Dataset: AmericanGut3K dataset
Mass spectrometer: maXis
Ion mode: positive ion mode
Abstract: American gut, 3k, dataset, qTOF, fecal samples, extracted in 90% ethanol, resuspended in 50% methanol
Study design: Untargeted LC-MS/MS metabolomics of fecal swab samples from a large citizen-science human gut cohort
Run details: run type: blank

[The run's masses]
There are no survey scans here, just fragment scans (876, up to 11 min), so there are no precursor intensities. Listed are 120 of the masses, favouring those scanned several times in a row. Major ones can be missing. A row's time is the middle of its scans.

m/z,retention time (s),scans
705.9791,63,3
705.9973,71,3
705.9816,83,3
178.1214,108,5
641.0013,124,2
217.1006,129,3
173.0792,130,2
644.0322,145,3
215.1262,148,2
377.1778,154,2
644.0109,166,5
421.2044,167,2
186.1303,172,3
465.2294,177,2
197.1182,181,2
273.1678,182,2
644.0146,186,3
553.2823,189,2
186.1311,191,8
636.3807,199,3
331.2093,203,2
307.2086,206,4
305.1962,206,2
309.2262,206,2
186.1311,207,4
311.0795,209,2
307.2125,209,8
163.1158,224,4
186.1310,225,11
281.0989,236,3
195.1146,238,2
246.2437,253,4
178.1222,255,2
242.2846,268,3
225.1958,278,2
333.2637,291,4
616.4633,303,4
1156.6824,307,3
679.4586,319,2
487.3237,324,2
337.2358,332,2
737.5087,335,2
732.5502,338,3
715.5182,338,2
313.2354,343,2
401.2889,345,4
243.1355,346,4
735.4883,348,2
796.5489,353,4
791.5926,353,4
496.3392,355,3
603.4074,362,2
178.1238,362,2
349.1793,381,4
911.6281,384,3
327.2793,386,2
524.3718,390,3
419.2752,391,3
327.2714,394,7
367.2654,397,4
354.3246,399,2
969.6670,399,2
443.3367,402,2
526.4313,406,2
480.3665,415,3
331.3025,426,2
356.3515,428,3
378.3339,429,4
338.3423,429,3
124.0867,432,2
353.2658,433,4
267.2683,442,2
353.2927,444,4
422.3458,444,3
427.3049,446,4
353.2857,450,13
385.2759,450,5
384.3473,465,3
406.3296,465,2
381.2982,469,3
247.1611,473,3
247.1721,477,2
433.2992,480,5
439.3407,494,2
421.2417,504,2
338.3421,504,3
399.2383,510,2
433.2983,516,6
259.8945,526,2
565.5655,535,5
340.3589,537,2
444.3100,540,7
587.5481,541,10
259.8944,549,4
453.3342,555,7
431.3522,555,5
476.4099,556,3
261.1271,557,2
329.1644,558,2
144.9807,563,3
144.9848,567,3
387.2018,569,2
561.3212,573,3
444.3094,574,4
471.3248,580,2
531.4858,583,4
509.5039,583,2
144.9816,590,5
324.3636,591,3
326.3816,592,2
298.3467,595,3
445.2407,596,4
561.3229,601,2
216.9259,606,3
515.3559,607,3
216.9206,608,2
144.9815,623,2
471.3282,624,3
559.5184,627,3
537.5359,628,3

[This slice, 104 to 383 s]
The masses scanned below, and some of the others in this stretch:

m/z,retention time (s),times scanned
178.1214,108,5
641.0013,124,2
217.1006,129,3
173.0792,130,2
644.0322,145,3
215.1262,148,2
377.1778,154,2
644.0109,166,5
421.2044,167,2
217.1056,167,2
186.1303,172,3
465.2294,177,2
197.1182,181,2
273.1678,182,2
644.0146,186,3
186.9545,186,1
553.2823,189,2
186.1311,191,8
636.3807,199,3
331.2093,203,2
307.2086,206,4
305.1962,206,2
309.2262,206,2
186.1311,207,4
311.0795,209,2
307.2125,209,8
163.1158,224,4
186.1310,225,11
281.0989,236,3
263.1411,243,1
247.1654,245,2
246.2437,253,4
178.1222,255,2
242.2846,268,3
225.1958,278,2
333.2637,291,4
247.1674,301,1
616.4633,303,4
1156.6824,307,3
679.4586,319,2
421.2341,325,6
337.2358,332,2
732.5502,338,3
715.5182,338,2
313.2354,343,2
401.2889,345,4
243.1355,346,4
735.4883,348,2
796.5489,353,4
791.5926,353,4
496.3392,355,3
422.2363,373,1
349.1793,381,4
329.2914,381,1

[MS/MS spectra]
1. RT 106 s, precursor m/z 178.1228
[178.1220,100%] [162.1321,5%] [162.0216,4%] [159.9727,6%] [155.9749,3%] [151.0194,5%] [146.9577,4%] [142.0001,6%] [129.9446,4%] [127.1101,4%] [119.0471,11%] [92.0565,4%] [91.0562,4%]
Ion formula C11H16NO+; adduct and structure open. A better scan would help confirm this.

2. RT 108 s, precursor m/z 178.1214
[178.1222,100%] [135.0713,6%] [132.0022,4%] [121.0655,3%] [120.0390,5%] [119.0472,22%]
Ion formula probably C11H16NO+. A better scan would help confirm this.

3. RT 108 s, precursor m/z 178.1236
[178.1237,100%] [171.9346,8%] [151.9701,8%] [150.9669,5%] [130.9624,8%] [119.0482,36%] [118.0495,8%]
Ion formula C11H16NO+; adduct and structure open. A better scan would help confirm this.

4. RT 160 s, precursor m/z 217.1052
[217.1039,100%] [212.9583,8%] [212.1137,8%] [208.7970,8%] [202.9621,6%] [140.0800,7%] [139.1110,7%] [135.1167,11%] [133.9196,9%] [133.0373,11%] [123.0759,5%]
Ion formula probably C9H14N4NaO+. A better scan would help confirm this.

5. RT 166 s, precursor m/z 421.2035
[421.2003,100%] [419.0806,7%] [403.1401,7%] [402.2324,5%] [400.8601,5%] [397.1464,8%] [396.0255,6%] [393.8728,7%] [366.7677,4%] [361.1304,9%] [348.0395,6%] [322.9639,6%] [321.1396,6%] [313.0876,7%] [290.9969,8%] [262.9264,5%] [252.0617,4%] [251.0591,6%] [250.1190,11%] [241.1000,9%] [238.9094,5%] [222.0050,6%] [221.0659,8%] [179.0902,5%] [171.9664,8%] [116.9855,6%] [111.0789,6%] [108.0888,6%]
Ion formula C17H34NaO10+; adduct and structure open. This ion alone may not settle the call.

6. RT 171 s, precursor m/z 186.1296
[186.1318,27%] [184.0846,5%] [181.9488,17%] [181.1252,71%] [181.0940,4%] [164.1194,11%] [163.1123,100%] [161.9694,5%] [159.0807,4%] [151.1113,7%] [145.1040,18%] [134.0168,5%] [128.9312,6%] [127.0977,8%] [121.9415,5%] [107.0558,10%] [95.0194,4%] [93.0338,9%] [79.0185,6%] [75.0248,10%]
Formula: undetermined. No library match.

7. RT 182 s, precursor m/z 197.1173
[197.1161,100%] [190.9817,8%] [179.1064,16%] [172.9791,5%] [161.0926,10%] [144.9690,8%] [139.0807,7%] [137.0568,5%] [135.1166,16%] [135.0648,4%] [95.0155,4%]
Tentatively Loliolide, CC1(C)CC(O)CC2(C)OC(=O)C=C12 (C11H16O3, [M+H]+).

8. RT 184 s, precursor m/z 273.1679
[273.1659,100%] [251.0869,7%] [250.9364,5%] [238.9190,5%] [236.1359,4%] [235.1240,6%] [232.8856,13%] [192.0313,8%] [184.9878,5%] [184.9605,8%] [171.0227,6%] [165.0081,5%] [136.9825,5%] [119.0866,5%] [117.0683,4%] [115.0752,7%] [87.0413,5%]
Ion formula probably C12H26NaO5+. A better scan would help confirm this.

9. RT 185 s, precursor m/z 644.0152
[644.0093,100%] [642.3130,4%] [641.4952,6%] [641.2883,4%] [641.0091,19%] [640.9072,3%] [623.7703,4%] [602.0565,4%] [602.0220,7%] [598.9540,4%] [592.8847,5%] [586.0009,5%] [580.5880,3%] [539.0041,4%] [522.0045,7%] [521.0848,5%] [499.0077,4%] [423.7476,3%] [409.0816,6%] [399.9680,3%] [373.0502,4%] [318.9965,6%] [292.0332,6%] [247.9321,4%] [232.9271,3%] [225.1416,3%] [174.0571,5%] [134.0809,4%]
Losses from the precursor: C2H7N to 598.9540. Low-mass fragments fit 134.0809 C5H12NO3+. Formula: undetermined. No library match.

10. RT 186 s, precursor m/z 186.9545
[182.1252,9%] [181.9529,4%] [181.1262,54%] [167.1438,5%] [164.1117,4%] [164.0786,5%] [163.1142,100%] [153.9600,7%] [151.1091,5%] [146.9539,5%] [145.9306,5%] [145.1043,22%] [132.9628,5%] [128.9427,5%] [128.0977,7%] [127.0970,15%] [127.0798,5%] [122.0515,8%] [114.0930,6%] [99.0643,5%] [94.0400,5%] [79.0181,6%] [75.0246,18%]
Formula: undetermined. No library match.

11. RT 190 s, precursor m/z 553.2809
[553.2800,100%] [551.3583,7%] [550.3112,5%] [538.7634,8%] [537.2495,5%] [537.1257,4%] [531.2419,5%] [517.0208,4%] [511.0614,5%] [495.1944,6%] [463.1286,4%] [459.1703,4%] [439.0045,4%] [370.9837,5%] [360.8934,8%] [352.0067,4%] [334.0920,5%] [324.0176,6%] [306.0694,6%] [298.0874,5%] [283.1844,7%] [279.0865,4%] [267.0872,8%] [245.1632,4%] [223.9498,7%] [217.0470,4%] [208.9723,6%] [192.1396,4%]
Ion formula probably C23H46NaO13+. This ion alone may not settle the call.

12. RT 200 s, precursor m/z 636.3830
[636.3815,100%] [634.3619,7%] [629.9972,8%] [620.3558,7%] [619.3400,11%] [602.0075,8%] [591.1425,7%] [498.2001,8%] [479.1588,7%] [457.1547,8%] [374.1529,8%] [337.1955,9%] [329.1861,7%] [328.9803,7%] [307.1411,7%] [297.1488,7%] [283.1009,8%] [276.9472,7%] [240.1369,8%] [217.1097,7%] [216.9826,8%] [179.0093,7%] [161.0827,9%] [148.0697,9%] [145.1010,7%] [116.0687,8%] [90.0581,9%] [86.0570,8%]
Ion formula probably C27H58NO15+. A better scan would help confirm this.

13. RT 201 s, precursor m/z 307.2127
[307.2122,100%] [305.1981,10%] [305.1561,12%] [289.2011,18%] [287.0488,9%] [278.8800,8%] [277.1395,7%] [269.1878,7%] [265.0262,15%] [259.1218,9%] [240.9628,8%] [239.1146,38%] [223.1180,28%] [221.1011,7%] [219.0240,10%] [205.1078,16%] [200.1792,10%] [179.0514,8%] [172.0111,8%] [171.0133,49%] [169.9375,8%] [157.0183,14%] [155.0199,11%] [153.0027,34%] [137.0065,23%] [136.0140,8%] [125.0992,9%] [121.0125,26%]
Losses from the precursor: H2O to 289.2011. Formula: undetermined. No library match.

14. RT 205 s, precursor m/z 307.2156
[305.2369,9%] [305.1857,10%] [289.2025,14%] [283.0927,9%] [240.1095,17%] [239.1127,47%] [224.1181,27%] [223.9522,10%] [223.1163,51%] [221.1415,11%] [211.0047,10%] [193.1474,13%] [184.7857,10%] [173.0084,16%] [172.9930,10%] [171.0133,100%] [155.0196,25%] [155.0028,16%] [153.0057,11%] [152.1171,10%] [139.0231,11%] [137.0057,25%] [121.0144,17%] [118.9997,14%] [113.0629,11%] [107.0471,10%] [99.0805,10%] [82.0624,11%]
Formula: undetermined. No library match.

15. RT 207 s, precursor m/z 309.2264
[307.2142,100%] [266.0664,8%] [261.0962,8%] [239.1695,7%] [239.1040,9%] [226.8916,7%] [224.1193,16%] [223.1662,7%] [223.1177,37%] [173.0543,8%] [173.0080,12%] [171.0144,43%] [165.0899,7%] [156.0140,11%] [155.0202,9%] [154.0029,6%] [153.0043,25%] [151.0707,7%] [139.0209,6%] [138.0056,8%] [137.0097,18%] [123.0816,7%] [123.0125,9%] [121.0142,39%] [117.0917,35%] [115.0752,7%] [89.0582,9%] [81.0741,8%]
Low-mass fragments fit 117.0917 C6H13O2+. Formula: undetermined. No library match.

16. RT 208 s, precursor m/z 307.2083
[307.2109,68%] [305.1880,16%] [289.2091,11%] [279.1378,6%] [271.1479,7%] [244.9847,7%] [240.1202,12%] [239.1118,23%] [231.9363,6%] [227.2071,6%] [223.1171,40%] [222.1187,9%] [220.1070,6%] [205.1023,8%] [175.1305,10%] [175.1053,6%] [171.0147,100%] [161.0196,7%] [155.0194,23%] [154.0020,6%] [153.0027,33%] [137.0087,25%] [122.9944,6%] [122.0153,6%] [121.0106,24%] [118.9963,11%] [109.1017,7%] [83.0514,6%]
Low-mass fragments fit 109.1017 C8H13+. Formula: undetermined. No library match.

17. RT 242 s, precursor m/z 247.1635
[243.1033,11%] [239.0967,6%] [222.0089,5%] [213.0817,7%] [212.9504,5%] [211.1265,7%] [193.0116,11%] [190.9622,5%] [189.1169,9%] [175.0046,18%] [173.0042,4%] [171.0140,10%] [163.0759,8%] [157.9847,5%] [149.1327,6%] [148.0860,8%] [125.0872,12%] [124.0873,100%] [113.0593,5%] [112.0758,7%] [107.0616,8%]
Possibly a dimer of the ion at 124.0873. Low-mass fragments fit 112.0758 C6H10NO+. Formula: undetermined. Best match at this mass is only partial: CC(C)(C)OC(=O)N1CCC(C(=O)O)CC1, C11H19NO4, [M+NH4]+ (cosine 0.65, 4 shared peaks).

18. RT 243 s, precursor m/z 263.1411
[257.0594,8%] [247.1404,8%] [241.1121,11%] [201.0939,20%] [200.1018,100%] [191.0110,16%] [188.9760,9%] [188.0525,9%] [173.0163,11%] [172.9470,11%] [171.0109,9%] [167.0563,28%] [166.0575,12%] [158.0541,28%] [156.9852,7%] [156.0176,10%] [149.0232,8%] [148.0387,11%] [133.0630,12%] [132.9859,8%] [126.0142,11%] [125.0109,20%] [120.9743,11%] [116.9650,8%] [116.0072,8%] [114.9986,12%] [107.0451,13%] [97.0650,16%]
Low-mass fragments fit 97.0650 C6H9O+. Formula: undetermined. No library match.

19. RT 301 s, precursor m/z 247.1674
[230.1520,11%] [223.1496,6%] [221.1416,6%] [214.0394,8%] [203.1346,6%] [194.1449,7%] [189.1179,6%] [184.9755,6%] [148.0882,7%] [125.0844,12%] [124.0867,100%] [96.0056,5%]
Ion formula probably C16H23O2+. A better scan would help confirm this. Much of the strong signal is not assigned to this ion.

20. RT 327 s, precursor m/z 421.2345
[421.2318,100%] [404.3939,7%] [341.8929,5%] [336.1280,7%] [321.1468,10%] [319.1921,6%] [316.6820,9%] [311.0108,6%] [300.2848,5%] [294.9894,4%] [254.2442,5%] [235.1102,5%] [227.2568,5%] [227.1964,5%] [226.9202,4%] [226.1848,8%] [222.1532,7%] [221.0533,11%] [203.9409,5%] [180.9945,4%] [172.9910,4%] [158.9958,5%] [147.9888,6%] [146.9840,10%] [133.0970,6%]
Likely Tri(butoxyethyl)phosphate, CCCCOCCOP(=O)(OCCOCCCC)OCCOCCCC (C18H39O7P, [M+Na]+).

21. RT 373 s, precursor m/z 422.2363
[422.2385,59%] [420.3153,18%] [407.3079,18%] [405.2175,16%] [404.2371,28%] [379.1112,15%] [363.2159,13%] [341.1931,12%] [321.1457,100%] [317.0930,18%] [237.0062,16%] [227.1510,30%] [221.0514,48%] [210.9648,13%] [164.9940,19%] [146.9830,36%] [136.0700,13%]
Ion formula probably C18H39NaO7P+. The selected precursor is its M+1 isotope peak.

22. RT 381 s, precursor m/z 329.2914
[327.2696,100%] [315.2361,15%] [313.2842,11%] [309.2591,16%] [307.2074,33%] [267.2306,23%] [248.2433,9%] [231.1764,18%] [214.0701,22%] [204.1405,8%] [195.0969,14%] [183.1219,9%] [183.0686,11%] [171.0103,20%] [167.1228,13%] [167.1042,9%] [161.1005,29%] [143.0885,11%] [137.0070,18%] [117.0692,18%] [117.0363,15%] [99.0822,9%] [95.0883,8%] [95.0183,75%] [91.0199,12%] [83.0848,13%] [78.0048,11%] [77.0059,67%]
Low-mass fragments fit 117.0692 C9H9+, 83.0848 C6H11+. Formula: undetermined. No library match.

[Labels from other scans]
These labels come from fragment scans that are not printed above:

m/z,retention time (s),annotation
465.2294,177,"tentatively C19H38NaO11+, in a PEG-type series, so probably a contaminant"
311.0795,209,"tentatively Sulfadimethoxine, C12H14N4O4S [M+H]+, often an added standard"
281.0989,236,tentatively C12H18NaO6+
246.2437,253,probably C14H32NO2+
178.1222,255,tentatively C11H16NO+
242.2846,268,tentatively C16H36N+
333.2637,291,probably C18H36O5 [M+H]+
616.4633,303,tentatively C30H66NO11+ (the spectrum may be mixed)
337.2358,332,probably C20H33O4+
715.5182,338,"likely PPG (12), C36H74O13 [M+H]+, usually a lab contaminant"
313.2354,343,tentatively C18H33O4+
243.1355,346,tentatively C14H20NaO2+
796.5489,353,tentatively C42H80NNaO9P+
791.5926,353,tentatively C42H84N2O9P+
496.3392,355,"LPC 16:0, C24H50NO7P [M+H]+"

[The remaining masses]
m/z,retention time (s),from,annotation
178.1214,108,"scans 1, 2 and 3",probably C11H16NO+
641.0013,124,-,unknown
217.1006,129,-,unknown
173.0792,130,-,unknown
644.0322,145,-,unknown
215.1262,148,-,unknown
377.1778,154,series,"likely a PEG-type polymer or detergent, one of a series with steps of C2H4O"
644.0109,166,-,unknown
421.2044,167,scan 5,"probably C17H34NaO10+, in a PEG-type series, so probably a contaminant"
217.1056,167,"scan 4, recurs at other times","tentatively C9H14N4NaO+ (perhaps background, or a peak's tail)"
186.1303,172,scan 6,unknown
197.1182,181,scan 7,"tentatively Loliolide, C11H16O3 [M+H]+"
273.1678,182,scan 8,tentatively C12H26NaO5+
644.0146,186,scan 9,unknown
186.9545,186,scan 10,unknown
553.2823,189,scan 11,"tentatively C23H46NaO13+, in a PEG-type series, so probably a contaminant"
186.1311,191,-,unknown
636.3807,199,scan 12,tentatively C27H58NO15+
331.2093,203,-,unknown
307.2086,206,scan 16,unknown
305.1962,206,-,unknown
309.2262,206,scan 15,unknown
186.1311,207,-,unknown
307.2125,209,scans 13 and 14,unknown
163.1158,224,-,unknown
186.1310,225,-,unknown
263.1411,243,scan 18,unknown
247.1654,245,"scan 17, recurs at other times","unknown (perhaps background, or a peak's tail)"
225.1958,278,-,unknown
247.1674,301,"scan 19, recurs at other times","tentatively C16H23O2+ (the spectrum may be mixed) (perhaps background, or a peak's tail)"
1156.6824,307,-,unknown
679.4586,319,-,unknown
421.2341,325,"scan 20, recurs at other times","likely Tri(butoxyethyl)phosphate, C18H39O7P [M+Na]+, usually a lab contaminant (perhaps background, or a peak's tail)"
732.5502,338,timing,"probably [M+NH4]+ of the molecule that gives 715.5182 (likely PPG (12)), usually a lab contaminant"
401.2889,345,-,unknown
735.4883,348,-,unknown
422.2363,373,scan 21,perhaps an isotope peak of C18H39NaO7P+
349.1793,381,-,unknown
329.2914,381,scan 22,unknown

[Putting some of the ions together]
- At 338 s, 2 masses probably come from one molecule, likely PPG (12) (C36H74O13), usually a lab contaminant: 715.5182 [M+H]+ and 732.5502 [M+NH4]+.